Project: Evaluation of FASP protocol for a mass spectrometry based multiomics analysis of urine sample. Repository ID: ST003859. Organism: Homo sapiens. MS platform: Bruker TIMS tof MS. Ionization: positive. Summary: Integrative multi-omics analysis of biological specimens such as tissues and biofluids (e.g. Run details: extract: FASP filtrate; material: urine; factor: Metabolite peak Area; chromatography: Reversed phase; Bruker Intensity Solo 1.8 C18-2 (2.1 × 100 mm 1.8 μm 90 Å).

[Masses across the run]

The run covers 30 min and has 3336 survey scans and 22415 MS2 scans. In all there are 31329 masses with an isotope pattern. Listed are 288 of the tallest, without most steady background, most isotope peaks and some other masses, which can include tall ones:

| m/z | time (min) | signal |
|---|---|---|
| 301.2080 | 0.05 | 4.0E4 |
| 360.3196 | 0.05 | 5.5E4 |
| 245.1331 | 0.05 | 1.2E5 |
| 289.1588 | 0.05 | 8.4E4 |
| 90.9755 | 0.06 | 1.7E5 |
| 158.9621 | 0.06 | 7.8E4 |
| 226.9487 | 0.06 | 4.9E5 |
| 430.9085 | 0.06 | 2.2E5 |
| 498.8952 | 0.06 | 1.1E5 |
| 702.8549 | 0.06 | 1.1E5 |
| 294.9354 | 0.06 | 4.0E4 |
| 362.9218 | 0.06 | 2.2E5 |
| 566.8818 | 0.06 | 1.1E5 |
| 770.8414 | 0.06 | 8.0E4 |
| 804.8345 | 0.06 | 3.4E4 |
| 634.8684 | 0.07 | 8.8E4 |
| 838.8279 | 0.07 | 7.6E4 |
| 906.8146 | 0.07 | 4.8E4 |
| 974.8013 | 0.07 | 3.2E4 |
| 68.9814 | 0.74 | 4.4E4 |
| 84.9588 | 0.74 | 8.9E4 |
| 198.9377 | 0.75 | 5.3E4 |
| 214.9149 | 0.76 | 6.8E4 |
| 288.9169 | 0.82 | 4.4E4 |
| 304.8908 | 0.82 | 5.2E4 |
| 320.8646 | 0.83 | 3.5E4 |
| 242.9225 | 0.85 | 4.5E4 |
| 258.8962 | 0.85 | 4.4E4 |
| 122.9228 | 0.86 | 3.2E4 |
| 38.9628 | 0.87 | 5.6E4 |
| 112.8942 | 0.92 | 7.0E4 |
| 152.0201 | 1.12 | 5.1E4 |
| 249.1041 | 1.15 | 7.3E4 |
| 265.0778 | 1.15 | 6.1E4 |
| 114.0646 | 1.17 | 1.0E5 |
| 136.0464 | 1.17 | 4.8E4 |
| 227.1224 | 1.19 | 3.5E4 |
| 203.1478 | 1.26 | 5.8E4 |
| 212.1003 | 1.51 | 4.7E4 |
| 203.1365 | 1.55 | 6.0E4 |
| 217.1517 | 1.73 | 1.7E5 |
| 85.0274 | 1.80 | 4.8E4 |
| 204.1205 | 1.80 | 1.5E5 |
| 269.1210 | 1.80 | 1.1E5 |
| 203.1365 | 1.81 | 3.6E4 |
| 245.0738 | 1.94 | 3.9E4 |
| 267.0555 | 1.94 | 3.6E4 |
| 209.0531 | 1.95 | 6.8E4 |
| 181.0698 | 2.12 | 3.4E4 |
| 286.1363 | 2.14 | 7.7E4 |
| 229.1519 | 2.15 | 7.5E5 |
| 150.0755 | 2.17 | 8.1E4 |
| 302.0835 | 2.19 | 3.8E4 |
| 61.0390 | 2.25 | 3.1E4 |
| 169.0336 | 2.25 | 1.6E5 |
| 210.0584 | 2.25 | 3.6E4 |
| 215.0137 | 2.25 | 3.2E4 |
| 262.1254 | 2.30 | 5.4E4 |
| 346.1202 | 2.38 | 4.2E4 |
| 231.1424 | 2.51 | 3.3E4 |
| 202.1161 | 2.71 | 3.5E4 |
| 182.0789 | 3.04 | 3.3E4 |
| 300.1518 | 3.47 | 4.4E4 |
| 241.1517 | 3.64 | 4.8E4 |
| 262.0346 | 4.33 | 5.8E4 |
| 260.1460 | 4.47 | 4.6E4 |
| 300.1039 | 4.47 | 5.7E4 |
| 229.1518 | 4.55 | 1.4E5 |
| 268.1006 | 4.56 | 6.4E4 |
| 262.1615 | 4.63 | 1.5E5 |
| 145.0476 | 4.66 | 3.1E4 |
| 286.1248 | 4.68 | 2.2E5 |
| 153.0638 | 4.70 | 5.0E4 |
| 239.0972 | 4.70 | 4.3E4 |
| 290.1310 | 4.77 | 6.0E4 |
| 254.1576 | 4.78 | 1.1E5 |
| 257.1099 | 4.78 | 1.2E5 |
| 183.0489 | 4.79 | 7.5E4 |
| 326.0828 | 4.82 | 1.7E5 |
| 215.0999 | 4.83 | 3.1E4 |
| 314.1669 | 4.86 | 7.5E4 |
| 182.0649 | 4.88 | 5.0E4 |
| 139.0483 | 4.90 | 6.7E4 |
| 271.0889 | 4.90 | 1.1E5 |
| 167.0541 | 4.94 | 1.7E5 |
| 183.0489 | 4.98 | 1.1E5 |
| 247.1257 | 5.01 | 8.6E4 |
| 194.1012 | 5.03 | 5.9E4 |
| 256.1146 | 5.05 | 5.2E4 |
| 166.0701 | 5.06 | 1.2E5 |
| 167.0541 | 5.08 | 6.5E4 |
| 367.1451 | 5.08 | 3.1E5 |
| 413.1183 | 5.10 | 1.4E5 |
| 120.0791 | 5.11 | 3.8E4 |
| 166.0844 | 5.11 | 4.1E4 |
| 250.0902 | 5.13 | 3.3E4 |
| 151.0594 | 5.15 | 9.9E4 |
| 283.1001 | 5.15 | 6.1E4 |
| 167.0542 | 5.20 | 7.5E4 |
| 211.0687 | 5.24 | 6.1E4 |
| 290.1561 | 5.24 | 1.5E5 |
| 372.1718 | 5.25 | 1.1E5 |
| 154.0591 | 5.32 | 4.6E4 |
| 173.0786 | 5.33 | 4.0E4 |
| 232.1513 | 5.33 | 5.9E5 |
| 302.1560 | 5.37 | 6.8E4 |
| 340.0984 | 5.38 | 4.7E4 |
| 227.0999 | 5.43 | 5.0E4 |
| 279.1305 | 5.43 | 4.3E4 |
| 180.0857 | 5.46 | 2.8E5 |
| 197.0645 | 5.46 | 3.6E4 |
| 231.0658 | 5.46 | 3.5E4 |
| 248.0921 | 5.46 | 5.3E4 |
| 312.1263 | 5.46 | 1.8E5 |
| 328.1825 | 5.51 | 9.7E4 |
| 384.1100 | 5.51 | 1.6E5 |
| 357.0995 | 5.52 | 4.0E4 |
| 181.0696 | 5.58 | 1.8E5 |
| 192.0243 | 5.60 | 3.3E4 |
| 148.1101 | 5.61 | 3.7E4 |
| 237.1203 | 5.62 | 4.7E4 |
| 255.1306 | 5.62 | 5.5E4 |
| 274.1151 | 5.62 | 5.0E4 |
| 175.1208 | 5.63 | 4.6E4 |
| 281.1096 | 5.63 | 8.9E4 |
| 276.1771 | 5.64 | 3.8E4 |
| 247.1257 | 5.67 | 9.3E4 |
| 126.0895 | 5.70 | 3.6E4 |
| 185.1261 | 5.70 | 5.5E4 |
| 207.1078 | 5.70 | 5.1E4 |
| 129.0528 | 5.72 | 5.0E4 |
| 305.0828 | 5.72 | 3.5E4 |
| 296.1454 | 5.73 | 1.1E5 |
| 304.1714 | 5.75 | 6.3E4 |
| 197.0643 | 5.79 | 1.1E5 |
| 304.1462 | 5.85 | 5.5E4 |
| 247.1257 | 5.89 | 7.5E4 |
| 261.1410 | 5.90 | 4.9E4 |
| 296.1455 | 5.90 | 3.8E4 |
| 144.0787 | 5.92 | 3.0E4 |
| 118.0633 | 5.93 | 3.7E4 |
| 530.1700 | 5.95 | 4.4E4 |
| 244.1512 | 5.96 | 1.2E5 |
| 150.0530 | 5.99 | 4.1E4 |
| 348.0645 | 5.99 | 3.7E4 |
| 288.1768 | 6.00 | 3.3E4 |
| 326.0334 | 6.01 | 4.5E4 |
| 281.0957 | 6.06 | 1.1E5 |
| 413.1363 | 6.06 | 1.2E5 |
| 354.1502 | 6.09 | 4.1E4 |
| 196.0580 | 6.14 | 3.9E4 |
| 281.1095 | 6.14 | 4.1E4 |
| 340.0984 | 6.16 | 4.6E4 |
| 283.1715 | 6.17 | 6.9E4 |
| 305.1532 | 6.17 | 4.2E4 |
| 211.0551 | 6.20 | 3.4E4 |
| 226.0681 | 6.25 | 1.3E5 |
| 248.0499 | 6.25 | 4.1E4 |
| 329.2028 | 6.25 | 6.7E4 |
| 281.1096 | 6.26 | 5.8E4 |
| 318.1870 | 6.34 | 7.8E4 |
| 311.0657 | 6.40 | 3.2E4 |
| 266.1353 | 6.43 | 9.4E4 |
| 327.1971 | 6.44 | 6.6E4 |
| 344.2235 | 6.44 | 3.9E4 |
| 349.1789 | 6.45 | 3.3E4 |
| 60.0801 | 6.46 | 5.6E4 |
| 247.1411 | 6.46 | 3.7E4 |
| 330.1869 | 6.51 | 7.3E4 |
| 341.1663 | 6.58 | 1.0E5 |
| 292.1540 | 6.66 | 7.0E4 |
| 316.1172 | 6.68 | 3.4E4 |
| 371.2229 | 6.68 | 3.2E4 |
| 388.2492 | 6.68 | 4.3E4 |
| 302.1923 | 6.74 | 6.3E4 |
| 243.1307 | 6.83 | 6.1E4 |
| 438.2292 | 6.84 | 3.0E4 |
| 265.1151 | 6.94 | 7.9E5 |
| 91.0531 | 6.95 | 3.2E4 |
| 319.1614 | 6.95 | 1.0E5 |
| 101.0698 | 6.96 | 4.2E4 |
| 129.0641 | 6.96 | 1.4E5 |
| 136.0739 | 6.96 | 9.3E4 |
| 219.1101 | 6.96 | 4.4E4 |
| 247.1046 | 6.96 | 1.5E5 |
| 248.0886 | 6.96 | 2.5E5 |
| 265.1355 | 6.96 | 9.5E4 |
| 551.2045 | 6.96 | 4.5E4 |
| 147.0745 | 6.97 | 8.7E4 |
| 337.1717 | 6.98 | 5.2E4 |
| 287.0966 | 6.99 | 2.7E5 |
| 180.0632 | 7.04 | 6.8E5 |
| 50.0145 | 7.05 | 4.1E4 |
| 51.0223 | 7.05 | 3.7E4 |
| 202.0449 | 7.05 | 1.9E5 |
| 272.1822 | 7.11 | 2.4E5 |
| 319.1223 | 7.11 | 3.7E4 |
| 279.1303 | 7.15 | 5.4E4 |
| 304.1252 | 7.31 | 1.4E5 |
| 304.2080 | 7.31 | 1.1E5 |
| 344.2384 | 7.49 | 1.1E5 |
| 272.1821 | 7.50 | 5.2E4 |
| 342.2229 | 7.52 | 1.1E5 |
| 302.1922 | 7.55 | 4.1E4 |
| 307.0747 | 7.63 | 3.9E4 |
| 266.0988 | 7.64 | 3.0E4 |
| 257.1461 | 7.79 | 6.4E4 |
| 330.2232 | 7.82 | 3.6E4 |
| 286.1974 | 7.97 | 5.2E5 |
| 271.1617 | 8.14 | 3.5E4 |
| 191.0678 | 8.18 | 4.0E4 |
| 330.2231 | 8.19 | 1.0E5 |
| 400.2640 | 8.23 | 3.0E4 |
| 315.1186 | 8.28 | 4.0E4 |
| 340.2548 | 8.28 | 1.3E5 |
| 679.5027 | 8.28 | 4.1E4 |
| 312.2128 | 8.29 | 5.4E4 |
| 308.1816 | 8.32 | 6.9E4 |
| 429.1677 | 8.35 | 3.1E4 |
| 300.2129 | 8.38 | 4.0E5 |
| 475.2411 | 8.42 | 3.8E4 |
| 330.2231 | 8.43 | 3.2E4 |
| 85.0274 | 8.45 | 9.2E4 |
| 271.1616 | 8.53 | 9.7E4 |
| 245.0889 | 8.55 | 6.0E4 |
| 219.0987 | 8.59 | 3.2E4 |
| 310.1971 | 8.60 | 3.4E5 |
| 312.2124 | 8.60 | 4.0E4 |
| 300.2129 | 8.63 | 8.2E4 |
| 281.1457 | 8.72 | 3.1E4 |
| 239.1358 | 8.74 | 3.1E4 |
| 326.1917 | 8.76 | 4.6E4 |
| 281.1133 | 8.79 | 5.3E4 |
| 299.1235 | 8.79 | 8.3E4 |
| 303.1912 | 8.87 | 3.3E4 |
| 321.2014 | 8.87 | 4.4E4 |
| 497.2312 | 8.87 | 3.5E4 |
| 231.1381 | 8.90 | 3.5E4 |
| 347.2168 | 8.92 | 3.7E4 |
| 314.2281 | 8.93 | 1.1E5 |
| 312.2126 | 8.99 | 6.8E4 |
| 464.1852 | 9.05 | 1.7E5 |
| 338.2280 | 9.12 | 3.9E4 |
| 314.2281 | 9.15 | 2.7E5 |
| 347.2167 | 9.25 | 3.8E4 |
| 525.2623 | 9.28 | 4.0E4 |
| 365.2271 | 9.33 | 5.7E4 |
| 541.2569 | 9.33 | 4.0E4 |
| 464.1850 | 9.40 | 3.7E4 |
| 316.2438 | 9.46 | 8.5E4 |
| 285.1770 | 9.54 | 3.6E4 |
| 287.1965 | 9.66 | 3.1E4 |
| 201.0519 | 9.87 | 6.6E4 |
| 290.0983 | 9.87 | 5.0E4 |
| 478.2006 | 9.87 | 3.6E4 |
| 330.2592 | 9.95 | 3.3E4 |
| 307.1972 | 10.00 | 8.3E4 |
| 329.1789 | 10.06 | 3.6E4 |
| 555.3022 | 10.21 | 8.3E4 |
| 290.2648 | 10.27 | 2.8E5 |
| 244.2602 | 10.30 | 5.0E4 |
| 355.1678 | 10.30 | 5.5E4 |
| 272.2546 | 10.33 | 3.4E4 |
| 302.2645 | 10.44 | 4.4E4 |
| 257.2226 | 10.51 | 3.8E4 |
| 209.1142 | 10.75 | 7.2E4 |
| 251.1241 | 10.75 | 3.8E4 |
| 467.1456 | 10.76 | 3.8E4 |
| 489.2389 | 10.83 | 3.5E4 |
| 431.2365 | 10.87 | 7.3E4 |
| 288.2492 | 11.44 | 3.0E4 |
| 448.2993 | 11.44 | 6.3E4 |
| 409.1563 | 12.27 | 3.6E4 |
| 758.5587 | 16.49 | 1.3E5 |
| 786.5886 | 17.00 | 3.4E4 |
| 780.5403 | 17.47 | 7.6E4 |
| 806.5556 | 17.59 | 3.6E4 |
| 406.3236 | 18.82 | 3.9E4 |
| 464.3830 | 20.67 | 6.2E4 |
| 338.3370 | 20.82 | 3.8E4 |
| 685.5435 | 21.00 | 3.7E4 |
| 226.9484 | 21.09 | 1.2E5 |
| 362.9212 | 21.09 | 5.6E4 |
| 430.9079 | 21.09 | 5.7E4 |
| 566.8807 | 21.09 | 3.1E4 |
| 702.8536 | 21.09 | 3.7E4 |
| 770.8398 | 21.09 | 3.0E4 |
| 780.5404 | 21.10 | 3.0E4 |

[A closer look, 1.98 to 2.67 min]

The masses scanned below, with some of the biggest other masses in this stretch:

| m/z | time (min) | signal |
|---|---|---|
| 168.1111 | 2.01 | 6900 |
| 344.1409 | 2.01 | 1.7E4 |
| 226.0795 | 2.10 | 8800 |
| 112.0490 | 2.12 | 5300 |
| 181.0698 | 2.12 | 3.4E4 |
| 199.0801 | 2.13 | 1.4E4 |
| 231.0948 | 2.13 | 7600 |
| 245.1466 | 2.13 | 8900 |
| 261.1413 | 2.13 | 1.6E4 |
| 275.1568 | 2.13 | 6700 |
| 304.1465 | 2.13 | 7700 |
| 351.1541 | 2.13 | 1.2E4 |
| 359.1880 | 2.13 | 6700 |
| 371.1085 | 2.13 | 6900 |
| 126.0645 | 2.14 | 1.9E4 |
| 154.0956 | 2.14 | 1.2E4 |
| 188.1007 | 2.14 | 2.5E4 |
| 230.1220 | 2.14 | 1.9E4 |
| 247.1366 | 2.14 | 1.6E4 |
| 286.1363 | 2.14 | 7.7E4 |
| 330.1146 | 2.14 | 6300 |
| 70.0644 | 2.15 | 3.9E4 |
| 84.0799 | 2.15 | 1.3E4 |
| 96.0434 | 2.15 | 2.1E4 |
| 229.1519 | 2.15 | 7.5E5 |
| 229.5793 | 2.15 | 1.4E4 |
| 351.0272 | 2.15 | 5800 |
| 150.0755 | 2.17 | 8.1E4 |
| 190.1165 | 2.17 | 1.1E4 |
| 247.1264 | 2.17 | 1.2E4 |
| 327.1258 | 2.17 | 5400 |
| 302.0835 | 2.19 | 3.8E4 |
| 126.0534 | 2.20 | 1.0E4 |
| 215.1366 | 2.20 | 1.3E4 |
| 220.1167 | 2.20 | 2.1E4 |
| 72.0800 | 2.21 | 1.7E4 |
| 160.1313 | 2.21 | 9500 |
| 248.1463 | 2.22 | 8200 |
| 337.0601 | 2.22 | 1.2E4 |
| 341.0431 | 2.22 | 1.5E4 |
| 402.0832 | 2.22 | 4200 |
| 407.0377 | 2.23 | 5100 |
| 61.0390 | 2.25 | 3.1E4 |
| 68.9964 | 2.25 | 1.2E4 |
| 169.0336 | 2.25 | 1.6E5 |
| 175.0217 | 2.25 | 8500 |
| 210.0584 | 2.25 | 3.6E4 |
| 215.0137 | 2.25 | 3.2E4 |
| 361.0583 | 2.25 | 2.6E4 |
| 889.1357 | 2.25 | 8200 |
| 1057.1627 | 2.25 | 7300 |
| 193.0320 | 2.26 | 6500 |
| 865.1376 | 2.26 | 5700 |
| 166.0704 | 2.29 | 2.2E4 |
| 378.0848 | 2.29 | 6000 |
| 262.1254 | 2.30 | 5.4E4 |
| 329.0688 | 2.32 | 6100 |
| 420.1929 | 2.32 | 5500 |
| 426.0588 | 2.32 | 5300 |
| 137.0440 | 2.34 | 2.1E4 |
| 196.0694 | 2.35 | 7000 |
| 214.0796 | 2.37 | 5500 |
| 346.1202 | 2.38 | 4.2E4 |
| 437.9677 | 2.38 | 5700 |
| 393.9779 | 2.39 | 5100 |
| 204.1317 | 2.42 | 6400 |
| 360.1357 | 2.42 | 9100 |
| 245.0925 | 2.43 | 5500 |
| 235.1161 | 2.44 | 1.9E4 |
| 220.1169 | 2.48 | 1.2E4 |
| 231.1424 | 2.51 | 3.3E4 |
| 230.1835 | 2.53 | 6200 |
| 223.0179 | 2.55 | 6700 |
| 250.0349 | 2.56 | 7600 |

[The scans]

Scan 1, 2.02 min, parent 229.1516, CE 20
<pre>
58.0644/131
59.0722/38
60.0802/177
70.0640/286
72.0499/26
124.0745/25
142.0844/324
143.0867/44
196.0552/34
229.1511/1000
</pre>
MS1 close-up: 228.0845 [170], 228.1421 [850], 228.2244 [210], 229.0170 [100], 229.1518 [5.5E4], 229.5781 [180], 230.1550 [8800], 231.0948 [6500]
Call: Ion formula probably C11H21N2O3+.
Peaks: 58.0644 C3H8N+ | 60.0802 C3H10N+ | 70.0640 C4H8N+ | 124.0745 C7H10NO+ | 142.0844 C7H12NO2+ | 229.1511 C11H21N2O3+ (precursor)

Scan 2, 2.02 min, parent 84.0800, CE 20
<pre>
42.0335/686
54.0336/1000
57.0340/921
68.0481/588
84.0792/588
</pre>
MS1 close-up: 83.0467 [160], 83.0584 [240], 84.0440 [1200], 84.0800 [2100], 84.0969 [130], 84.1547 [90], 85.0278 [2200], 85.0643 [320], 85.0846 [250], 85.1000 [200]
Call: The ion is C5H10N+.
Peaks: 42.0335 C2H4N+ | 54.0336 C3H4N+ | 68.0481 C4H6N+ | 84.0792 C5H10N+ (precursor)
Possible structures for C5H9N [M+H]+ (probability): 37% 1-Piperideine, C1=NCCCC1 | 4% 1-cyclopropylethenamine, C=C(N)C1CC1 | 3% 1,2-dimethyl-2H-azete, CC1C=CN1C | 56% none of these

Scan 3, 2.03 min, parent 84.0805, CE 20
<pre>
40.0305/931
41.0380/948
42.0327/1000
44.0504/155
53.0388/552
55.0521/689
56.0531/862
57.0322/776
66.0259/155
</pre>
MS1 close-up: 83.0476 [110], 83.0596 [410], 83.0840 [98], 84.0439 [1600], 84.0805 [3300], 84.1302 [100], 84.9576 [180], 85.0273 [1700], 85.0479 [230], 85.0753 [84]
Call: The ion is C5H10N+.
Peaks: 41.0380 C3H5+ | 42.0327 C2H4N+ | 44.0504 C2H6N+ | 53.0388 C4H5+ | 55.0521 C4H7+

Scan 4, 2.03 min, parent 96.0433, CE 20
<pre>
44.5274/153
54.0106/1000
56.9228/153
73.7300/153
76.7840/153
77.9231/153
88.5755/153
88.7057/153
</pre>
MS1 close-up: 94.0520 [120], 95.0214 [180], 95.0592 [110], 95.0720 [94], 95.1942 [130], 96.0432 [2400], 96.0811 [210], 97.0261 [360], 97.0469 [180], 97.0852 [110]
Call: The ion is C5H6NO+. A better scan would help confirm this. Some main peaks are unassigned, so the spectrum may be mixed.

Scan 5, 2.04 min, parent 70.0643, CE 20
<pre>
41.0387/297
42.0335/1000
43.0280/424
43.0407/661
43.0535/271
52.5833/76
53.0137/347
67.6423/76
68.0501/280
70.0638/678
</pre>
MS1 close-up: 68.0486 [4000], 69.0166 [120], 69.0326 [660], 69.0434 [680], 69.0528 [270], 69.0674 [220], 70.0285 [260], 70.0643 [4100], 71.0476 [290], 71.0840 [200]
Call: Likely formula C4H7N ([M+H]+, ion C4H8N+). A better scan would help confirm this.
Peaks: 41.0387 C3H5+ | 42.0335 C2H4N+ | 43.0535 C3H7+ | 70.0638 C4H8N+ (precursor)
Possible structures for C4H7N [M+H]+ (probability): 14% 1-Pyrroline, C1=NCCC1 | 8% Butyronitrile, CCCC#N | 78% none of these

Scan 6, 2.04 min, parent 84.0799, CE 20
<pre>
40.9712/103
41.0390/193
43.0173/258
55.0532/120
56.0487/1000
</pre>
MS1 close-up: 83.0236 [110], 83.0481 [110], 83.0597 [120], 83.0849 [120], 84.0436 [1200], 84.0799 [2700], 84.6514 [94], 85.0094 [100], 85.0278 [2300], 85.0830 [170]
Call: Likely formula C5H9N ([M+H]+, ion C5H10N+).
Peaks: 41.0390 C3H5+ | 55.0532 C4H7+ | 56.0487 C3H6N+
Possible structures for C5H9N [M+H]+ (probability): 24% Pentanenitrile, CCCCC#N | 8% 1,2,3,6-Tetrahydropyridine, C1=CCNCC1 | 7% 2-Methylbutyronitrile, CCC(C)C#N | 61% none of these

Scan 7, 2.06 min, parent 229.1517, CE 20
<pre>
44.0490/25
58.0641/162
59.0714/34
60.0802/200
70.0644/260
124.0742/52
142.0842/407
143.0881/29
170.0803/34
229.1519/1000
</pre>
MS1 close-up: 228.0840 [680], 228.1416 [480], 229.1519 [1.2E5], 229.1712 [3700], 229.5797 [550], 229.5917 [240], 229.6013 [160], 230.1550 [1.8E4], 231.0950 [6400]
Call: Tentatively Tmap, CC(C(=O)N1CCCC1C(=O)[O-])[N+](C)(C)C (C11H21N2O3, [M]+). Class: Carboxylic acids and derivatives.
Peaks: 44.0490 C2H6N+ | 58.0641 C3H8N+ | 60.0802 C3H10N+ | 70.0644 C4H8N+ | 124.0742 C7H10NO+ | 142.0842 C7H12NO2+ | 170.0803 C8H12NO3+ | 229.1519 C11H21N2O3+ (precursor)
Possible structures for C11H20N2O3 [M]+ (probability): 69% Tmap, CC(C(=O)N1CCCC1C(=O)[O-])[N+](C)(C)C | 31% none of these

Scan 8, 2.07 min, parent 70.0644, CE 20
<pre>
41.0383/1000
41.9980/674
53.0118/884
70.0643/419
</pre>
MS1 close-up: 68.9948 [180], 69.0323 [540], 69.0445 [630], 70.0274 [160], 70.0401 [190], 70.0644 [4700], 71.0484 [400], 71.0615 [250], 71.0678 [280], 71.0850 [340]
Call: Ion formula probably C4H8N+. Some main peaks are unassigned, so the spectrum may be mixed.

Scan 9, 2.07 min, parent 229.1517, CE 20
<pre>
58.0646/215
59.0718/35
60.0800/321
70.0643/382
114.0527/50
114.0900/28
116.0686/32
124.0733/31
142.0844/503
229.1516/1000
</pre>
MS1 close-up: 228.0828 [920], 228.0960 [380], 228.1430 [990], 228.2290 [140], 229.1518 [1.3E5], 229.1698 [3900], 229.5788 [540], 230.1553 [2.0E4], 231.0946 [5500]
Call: Tentatively Tmap, CC(C(=O)N1CCCC1C(=O)[O-])[N+](C)(C)C (C11H21N2O3, [M]+). Class: Carboxylic acids and derivatives.
Peaks: 58.0646 C3H8N+ | 60.0800 C3H10N+ | 70.0643 C4H8N+ | 114.0527 C5H8NO2+ | 114.0900 C6H12NO+ | 116.0686 C5H10NO2+ | 124.0733 C7H10NO+ | 142.0844 C7H12NO2+ | 229.1516 C11H21N2O3+ (precursor)
Possible structures for C11H20N2O3 [M]+ (probability): 70% Tmap, CC(C(=O)N1CCCC1C(=O)[O-])[N+](C)(C)C | 30% none of these

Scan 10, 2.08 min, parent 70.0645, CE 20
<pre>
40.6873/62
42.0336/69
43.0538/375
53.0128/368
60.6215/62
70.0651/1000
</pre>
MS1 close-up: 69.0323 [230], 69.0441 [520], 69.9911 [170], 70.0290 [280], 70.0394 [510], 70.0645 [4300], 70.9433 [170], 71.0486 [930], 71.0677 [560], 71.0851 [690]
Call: The ion is C4H8N+. A better scan would help confirm this.

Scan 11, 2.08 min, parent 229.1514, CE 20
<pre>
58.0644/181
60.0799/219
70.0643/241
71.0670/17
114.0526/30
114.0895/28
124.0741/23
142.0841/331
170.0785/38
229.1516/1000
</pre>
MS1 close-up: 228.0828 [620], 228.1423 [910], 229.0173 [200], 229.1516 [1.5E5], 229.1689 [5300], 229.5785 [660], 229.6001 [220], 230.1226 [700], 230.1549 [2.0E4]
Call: Tentatively Tmap, CC(C(=O)N1CCCC1C(=O)[O-])[N+](C)(C)C (C11H21N2O3, [M]+). Class: Carboxylic acids and derivatives.
Peaks: 58.0644 C3H8N+ | 60.0799 C3H10N+ | 70.0643 C4H8N+ | 114.0526 C5H8NO2+ | 114.0895 C6H12NO+ | 124.0741 C7H10NO+ | 142.0841 C7H12NO2+ | 170.0785 C8H12NO3+ | 229.1516 C11H21N2O3+ (precursor)
Possible structures for C11H20N2O3 [M]+ (probability): 69% Tmap, CC(C(=O)N1CCCC1C(=O)[O-])[N+](C)(C)C | 31% none of these

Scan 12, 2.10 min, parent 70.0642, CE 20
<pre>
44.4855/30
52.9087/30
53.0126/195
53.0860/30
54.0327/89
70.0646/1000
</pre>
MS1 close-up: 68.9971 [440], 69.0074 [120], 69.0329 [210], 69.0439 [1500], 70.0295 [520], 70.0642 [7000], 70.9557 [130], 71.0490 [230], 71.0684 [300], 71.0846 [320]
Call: Ion formula probably C4H8N+.

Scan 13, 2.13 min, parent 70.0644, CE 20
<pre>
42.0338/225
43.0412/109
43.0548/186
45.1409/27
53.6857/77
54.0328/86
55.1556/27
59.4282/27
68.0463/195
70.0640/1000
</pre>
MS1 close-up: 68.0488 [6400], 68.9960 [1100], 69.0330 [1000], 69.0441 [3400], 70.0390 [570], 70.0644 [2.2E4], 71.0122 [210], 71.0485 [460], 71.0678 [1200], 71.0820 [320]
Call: Ion formula probably C4H8N+. Possibly formed in the source.
Peaks: 42.0338 C2H4N+ | 43.0548 C3H7+ | 54.0328 C3H4N+ | 70.0640 C4H8N+ (precursor)

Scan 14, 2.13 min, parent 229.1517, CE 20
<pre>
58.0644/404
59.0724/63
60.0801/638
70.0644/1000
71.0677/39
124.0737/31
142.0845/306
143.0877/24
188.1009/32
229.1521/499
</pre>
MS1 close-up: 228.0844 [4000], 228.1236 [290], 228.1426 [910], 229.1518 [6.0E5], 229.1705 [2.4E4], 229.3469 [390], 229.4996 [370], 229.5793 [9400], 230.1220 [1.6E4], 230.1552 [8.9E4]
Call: Ion formula probably C11H21N2O3+.
Peaks: 58.0644 C3H8N+ | 60.0801 C3H10N+ | 70.0644 C4H8N+ | 142.0845 C7H12NO2+ | 229.1521 C11H21N2O3+ (precursor)

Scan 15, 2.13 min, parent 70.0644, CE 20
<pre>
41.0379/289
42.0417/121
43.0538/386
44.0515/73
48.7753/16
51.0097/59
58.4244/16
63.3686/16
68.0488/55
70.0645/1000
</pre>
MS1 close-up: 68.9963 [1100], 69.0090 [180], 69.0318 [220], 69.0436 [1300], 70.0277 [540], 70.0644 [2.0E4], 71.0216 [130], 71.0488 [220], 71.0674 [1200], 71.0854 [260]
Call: The ion is C4H8N+.
Peaks: 41.0379 C3H5+ | 43.0538 C3H7+ | 70.0645 C4H8N+ (precursor)

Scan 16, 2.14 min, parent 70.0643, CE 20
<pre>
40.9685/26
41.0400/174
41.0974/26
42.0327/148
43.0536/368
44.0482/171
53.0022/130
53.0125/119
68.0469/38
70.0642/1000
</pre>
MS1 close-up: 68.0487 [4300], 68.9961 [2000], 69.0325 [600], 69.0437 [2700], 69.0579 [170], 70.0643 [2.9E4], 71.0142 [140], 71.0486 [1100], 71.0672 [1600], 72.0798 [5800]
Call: Likely formula C4H7N ([M+H]+, ion C4H8N+).
Peaks: 41.0400 C3H5+ | 42.0327 C2H4N+ | 43.0536 C3H7+ | 44.0482 C2H6N+ | 70.0642 C4H8N+ (precursor)

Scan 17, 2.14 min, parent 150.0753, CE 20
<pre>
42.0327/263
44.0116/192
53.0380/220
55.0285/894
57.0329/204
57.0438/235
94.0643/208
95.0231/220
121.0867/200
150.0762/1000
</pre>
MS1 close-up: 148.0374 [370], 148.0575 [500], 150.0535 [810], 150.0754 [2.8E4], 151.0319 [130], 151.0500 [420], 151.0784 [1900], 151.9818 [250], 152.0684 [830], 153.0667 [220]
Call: The ion is C6H8N5+. A better scan would help confirm this.
Peaks: 42.0327 C2H4N+ | 55.0285 C2H3N2+ | 57.0438 C2H5N2+ | 150.0762 C6H8N5+ (precursor)
Possible structures for C6H7N5 [M+H]+ (probability): 10% 6-amino-9-methyl-9H-purin-9-ium, CN1C=Nc2c(N)ncnc21 | 6% 7-Methyladenine, Cn1cnc2ncnc(N)c21 | 84% none of these

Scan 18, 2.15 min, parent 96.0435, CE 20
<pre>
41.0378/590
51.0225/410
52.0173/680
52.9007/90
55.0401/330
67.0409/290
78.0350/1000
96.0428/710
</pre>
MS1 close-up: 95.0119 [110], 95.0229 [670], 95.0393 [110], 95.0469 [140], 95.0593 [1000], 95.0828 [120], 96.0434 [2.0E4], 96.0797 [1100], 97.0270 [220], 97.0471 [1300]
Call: The ion is C5H6NO+.
Peaks: 41.0378 C3H5+ | 51.0225 C4H3+ | 52.0173 C3H2N+ | 78.0350 C5H4N+ | 96.0428 C5H6NO+ (precursor)

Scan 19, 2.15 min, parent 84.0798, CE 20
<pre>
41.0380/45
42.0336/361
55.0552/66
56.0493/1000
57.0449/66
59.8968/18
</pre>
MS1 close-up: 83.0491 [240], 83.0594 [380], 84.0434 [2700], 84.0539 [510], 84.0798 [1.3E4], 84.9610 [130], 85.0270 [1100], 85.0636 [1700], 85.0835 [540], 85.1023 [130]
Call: The ion is C5H10N+. Possibly formed in the source.
Peaks: 41.0380 C3H5+ | 42.0336 C2H4N+ | 55.0552 C4H7+ | 56.0493 C3H6N+

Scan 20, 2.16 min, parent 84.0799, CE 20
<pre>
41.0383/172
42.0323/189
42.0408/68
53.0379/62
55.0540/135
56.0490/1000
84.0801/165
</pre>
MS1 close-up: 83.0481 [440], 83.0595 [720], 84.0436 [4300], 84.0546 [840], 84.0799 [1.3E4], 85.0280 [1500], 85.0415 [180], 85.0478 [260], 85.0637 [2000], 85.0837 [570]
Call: The ion is C5H10N+. Possibly formed in the source.
Peaks: 41.0383 C3H5+ | 42.0323 C2H4N+ | 53.0379 C4H5+ | 55.0540 C4H7+ | 56.0490 C3H6N+ | 84.0801 C5H10N+ (precursor)

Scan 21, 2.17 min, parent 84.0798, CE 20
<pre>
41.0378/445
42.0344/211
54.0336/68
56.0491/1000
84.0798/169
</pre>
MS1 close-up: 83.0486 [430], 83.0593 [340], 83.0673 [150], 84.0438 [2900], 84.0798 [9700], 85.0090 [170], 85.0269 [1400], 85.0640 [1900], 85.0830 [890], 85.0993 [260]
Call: The ion is C5H10N+.
Peaks: 41.0378 C3H5+ | 42.0344 C2H4N+ | 54.0336 C3H4N+ | 56.0491 C3H6N+ | 84.0798 C5H10N+ (precursor)

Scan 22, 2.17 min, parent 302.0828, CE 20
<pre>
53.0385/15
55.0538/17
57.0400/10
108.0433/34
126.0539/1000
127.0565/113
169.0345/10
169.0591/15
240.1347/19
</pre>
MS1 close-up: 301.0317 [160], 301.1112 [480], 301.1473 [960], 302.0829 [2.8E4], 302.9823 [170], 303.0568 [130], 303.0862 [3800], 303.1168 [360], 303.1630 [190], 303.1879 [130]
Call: Ion formula probably C12H16NO8+.
Peaks: 126.0539 C6H8NO2+

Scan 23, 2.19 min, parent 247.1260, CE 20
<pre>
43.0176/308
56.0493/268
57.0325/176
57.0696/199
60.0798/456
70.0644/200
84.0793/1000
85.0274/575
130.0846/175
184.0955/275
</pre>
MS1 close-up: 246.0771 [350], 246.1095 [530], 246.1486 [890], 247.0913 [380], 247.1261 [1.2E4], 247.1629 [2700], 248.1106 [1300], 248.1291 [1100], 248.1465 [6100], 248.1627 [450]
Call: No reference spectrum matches. Ranked ion formulas (unconfirmed): C10H19N2O5+, score 0.75. If right, neutral C10H18N2O5, [M+H]+. Under C10H19N2O5+: assigned ions: 184.0955 C9H14NO3+, 130.0846 C6H12NO2+, 85.0274 C4H5O2+, 84.0793 C5H10N+, 70.0644 C4H8N+, 60.0798 C3H10N+, 57.0696 C4H9+, 57.0325 C3H5O+, 56.0493 C3H6N+, 43.0176 C2H3O+.

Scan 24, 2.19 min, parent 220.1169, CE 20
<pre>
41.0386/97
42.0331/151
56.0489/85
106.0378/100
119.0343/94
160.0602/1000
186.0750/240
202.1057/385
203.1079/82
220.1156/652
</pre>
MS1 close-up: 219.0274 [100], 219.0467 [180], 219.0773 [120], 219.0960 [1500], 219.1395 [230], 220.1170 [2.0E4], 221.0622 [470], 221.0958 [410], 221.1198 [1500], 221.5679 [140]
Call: Tentatively Zeatin, CC(=CCNc1nc[nH]c2ncnc1-2)CO or a related isomer (C10H13N5O, [M+H]+). Class: Imidazopyrimidines.
Peaks: 41.0386 C3H5+ | 42.0331 C2H4N+ | 56.0489 C3H6N+ | 106.0378 C5H4N3+ | 119.0343 C5H3N4+ | 160.0602 C7H6N5+ | 186.0750 C9H8N5+ | 202.1057 C10H12N5+ | 220.1156 C10H14N5O+ (precursor)
Possible structures for C10H13N5O [M+H]+ (probability): 44% Zeatin, CC(=CCNc1nc[nH]c2ncnc1-2)CO | 10% 1-(6-amino-7H-purin-2-yl)-3-methylbut-2-en-1-ol, CC(C)=CC(O)c1nc(N)c2[nH]cnc2n1 | 4% C=C(C)C(O)CNc1ncnc2nc[nH]c12 (in silico) | 3% CC(C)C1Nc2c3ncnc-3ncn2C1O (in silico) | 39% none of these

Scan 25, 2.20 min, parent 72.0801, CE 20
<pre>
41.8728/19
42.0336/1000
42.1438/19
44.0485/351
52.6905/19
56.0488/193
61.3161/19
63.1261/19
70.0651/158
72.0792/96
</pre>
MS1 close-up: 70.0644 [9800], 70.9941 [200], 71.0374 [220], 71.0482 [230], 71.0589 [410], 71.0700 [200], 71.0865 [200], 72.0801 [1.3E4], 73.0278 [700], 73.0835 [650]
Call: Likely formula C4H9N ([M+H]+, ion C4H10N+).
Peaks: 42.0336 C2H4N+ | 44.0485 C2H6N+ | 56.0488 C3H6N+ | 72.0792 C4H10N+ (precursor)

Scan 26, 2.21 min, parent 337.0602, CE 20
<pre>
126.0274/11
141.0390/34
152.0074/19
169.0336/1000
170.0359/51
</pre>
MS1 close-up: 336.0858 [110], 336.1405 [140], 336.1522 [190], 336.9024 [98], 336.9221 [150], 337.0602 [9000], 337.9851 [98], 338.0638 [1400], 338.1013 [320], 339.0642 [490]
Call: Tentatively Uric acid, O=c1[nH]c(=O)c2[nH]c(O)nc2[nH]1 (C5H4N4O3, [2M+H]+). Another ion of the same compound would help confirm this.

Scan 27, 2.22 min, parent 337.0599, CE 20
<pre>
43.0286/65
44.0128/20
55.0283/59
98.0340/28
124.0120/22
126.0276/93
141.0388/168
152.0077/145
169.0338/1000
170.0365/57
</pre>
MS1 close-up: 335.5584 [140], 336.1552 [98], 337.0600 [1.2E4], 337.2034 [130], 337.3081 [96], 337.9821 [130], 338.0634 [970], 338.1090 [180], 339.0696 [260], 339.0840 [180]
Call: The ion is C10H9N8O6+.
Peaks: 55.0283 C2H3N2+ | 169.0338 C5H5N4O3+

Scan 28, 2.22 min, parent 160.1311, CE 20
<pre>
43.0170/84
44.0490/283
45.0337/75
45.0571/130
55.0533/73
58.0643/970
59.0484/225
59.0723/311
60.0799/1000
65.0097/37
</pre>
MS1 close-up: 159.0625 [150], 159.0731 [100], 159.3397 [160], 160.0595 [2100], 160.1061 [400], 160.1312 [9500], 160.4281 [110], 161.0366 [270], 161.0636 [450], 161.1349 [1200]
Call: The ion is C8H18NO2+. Class: Carboxylic acids and derivatives.
Peaks: 43.0170 C2H3O+ | 44.0490 C2H6N+ | 45.0337 C2H5O+ | 55.0533 C4H7+ | 58.0643 C3H8N+ | 59.0484 C3H7O+ | 60.0799 C3H10N+

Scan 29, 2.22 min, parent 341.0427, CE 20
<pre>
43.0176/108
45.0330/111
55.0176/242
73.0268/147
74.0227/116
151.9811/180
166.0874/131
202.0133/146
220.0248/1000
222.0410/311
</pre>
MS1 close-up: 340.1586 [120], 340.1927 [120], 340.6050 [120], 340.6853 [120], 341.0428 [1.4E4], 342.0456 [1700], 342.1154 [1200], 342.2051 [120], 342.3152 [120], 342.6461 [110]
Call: Ion formula probably C10H17N2O7S2+. A better scan would help confirm this.
Peaks: 43.0176 C2H3O+ | 45.0330 C2H5O+ | 55.0176 C3H3O+ | 73.0268 C3H5O2+ | 74.0227 C2H4NO2+ | 220.0248 C7H10NO5S+
Possible structures for C10H16N2O7S2 [M+H]+ (probability): 28% NC(CSSC(C(=O)CCC(=O)O)C(N)C(=O)O)C(=O)O | 72% none of these

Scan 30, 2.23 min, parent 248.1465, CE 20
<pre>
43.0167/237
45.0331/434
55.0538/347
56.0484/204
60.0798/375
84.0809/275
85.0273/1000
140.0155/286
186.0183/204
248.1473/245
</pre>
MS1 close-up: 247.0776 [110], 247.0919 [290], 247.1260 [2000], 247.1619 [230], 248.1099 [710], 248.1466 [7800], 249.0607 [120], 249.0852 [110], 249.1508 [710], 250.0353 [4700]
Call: Level 3: CAR 4:0;O | C11H21NO5 | [M+H]+. Only the carbons, unsaturation and extra oxygens of the chain are known.
Peaks: 43.0167 C2H3O+ | 45.0331 C2H5O+ | 55.0538 C4H7+ | 56.0484 C3H6N+ | 60.0798 C3H10N+ | 84.0809 C5H10N+ | 85.0273 C4H5O2+ | 248.1473 C11H22NO5+ (precursor)

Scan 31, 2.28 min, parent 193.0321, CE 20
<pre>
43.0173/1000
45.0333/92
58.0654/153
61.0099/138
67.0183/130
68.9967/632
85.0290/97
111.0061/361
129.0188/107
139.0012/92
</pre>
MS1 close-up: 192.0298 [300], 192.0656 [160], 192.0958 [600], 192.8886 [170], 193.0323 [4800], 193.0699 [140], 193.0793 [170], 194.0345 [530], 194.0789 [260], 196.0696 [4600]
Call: Tentatively Citric acid, O=C(O)CC(O)(CC(=O)O)C(=O)O (C6H8O7, [M+H]+). Class: Carboxylic acids and derivatives.
Peaks: 43.0173 C2H3O+ | 45.0333 C2H5O+ | 67.0183 C4H3O+ | 68.9967 C3HO2+ | 85.0290 C4H5O2+ | 111.0061 C5H3O3+ | 129.0188 C5H5O4+
Possible structures for C6H8O7 [M+H]+ (probability): 67% Citric acid, O=C(O)CC(O)(CC(=O)O)C(=O)O | 13% 2-(dioxiran-3-ylmethyl)-2-hydroxybutanedioic acid, O=C(O)CC(O)(CC1OO1)C(=O)O | 4% 2-[(3R)-3,5,5-trihydroxy-2-oxooxolan-3-yl]acetic acid, O=C(O)CC1(O)CC(O)(O)OC1=O | 16% none of these

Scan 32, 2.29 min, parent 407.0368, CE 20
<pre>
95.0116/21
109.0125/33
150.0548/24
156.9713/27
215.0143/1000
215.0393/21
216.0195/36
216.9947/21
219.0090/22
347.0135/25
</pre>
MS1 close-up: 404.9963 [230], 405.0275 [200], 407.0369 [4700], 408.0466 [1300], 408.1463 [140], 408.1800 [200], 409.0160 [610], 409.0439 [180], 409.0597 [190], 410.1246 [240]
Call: Elutes with scan 31, and the two masses fit one molecule, C6H8O7, as [M+H]+ there and [2M+Na]+ here. Tentatively Citric acid, O=C(O)CC(O)(CC(=O)O)C(=O)O (C6H8O7, [2M+Na]+). Another ion of the same compound would help confirm this.
Peaks: 215.0143 C6H8NaO7+

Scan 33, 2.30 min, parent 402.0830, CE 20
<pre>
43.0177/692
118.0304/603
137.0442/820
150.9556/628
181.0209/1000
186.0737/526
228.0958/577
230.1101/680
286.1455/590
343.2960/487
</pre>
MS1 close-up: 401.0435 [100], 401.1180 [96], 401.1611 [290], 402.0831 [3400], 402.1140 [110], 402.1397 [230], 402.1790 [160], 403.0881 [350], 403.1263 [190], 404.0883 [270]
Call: Appears at about the same time as scan 31, and together they fit one molecule, C6H8O7, as [M+H]+ there and [2M+NH4]+ here. So this ion is probably C12H20NO14+.

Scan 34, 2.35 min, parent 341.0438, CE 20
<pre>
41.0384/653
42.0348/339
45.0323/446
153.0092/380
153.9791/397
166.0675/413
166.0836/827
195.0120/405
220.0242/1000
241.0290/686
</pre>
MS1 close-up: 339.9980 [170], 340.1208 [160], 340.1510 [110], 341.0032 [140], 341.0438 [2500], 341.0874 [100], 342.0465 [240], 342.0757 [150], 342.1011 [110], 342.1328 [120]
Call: Ion formula probably C10H17N2O7S2+. A better scan would help confirm this.
Peaks: 41.0384 C3H5+ | 42.0348 C2H4N+ | 45.0323 C2H5O+ | 153.0092 C6H5N2OS+ | 153.9791 C2H4NO5S+ | 166.0675 C9H12NS+ | 166.0836 C9H12NO2+ | 220.0242 C7H10NO5S+
Possible structures for C10H16N2O7S2 [M+H]+ (probability): 28% NC(CSSC(C(=O)CCC(=O)O)C(N)C(=O)O)C(=O)O | 72% none of these

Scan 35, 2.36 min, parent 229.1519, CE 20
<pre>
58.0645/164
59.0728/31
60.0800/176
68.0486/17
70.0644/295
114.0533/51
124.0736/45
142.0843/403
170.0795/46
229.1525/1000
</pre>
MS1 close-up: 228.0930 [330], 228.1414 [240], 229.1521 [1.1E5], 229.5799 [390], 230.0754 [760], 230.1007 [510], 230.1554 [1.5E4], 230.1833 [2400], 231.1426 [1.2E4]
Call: Tentatively Tmap, CC(C(=O)N1CCCC1C(=O)[O-])[N+](C)(C)C (C11H21N2O3, [M]+). Class: Carboxylic acids and derivatives.
Peaks: 58.0645 C3H8N+ | 60.0800 C3H10N+ | 68.0486 C4H6N+ | 70.0644 C4H8N+ | 114.0533 C5H8NO2+ | 124.0736 C7H10NO+ | 142.0843 C7H12NO2+ | 170.0795 C8H12NO3+ | 229.1525 C11H21N2O3+ (precursor)
Possible structures for C11H20N2O3 [M]+ (probability): 69% Tmap, CC(C(=O)N1CCCC1C(=O)[O-])[N+](C)(C)C | 31% none of these

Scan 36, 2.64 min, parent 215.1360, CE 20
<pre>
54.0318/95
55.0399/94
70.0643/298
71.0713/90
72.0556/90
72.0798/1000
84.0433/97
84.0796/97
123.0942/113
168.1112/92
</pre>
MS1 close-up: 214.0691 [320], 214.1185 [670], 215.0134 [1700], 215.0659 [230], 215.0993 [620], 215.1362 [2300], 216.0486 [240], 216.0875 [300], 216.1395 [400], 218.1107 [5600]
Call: Likely formula C10H18N2O3 ([M+H]+, ion C10H19N2O3+). Class: Carboxylic acids and derivatives. A better scan would help confirm this. The spectrum may be mixed.
Peaks: 54.0318 C3H4N+ | 70.0643 C4H8N+ | 72.0798 C4H10N+ | 84.0433 C4H6NO+ | 84.0796 C5H10N+
Possible structures for C10H18N2O3 [M+H]+ (probability): 11% CC(C(=O)N1CCCC1C(=O)O)N(C)C | 89% none of these

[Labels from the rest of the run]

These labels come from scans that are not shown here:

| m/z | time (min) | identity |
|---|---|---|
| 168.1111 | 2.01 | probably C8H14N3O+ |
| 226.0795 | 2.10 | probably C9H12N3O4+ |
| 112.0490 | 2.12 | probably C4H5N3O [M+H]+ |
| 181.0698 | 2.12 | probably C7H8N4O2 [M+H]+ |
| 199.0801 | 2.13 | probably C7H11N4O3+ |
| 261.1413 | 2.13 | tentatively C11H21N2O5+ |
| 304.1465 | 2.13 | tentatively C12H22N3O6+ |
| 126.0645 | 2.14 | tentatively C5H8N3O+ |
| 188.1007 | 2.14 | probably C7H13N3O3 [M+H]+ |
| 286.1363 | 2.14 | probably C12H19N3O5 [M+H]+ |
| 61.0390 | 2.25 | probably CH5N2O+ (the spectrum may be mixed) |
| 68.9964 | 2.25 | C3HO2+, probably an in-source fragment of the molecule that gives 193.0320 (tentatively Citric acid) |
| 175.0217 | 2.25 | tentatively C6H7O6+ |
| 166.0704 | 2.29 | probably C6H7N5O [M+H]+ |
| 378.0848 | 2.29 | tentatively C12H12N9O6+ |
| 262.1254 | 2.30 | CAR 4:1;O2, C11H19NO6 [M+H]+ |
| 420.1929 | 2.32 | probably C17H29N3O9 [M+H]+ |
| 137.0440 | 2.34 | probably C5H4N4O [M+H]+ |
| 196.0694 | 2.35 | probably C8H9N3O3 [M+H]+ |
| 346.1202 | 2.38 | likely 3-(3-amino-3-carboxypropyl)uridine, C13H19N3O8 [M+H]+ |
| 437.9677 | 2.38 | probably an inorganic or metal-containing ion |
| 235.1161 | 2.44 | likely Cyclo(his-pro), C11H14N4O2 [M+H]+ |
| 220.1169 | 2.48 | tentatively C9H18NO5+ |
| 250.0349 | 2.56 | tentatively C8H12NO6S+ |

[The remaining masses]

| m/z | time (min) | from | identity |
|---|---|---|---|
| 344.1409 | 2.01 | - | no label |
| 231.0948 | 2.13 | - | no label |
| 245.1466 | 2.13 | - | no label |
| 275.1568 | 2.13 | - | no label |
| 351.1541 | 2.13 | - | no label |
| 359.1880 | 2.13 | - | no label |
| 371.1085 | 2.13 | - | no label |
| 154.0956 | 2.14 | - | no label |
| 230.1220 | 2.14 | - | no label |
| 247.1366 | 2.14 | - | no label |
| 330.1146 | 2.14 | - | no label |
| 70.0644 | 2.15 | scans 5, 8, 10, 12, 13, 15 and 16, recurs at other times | probably C4H7N [M+H]+ (perhaps background, or a peak's tail) |
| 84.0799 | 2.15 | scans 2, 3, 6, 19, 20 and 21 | probably C5H9N [M+H]+ |
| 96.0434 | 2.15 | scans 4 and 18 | probably C5H6NO+ (the spectrum may be mixed) |
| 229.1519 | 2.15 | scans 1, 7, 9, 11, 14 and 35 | tentatively Tmap, C11H21N2O3 [M]+ |
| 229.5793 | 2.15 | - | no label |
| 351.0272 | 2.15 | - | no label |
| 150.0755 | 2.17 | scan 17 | probably C6H8N5+ |
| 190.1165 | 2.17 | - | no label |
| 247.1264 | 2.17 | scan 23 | no label |
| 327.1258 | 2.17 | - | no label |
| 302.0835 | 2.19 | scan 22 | tentatively C12H16NO8+ |
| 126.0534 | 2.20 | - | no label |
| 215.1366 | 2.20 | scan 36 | probably C10H18N2O3 [M+H]+ (the spectrum may be mixed) |
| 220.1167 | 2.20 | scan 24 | tentatively Zeatin or an isomer, C10H13N5O [M+H]+ |
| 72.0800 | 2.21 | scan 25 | probably C4H9N [M+H]+ |
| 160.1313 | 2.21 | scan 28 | C8H18NO2+ |
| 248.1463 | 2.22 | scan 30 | CAR 4:0;O, C11H21NO5 [M+H]+ |
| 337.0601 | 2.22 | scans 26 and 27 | tentatively Uric acid, C5H4N4O3 [2M+H]+ |
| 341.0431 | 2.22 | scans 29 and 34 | tentatively C10H17N2O7S2+ |
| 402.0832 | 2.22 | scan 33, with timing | probably [2M+NH4]+ of the molecule that gives 193.0320 (tentatively Citric acid) |
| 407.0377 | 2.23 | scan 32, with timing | probably [2M+Na]+ of the molecule that gives 193.0320 (tentatively Citric acid) |
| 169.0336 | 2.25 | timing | probably [M+H]+ of the molecule that gives 337.0601 (tentatively Uric acid) |
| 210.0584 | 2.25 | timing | probably [M+NH4]+ of the molecule that gives 193.0320 (tentatively Citric acid) |
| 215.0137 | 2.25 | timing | probably [M+Na]+ of the molecule that gives 193.0320 (tentatively Citric acid) |
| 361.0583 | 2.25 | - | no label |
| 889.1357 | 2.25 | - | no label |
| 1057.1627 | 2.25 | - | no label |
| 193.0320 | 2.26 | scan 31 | tentatively Citric acid, C6H8O7 [M+H]+ |
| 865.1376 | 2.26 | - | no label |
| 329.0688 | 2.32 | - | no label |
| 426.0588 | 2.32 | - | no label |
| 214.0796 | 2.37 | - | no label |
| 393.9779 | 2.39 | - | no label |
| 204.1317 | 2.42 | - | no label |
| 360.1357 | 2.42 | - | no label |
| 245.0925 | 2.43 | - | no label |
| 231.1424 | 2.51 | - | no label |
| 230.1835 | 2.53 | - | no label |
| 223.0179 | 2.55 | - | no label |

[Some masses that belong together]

- At 2.22 min, 2 masses probably come from one molecule, tentatively Uric acid (C5H4N4O3): 337.0601 [2M+H]+ and 169.0336 [M+H]+.
- At 2.26 min, 6 masses probably come from one molecule, tentatively Citric acid (C6H8O7): 193.0320 [M+H]+, 215.0137 [M+Na]+, 210.0584 [M+NH4]+, 407.0377 [2M+Na]+, 402.0832 [2M+NH4]+ and 68.9964 fragment.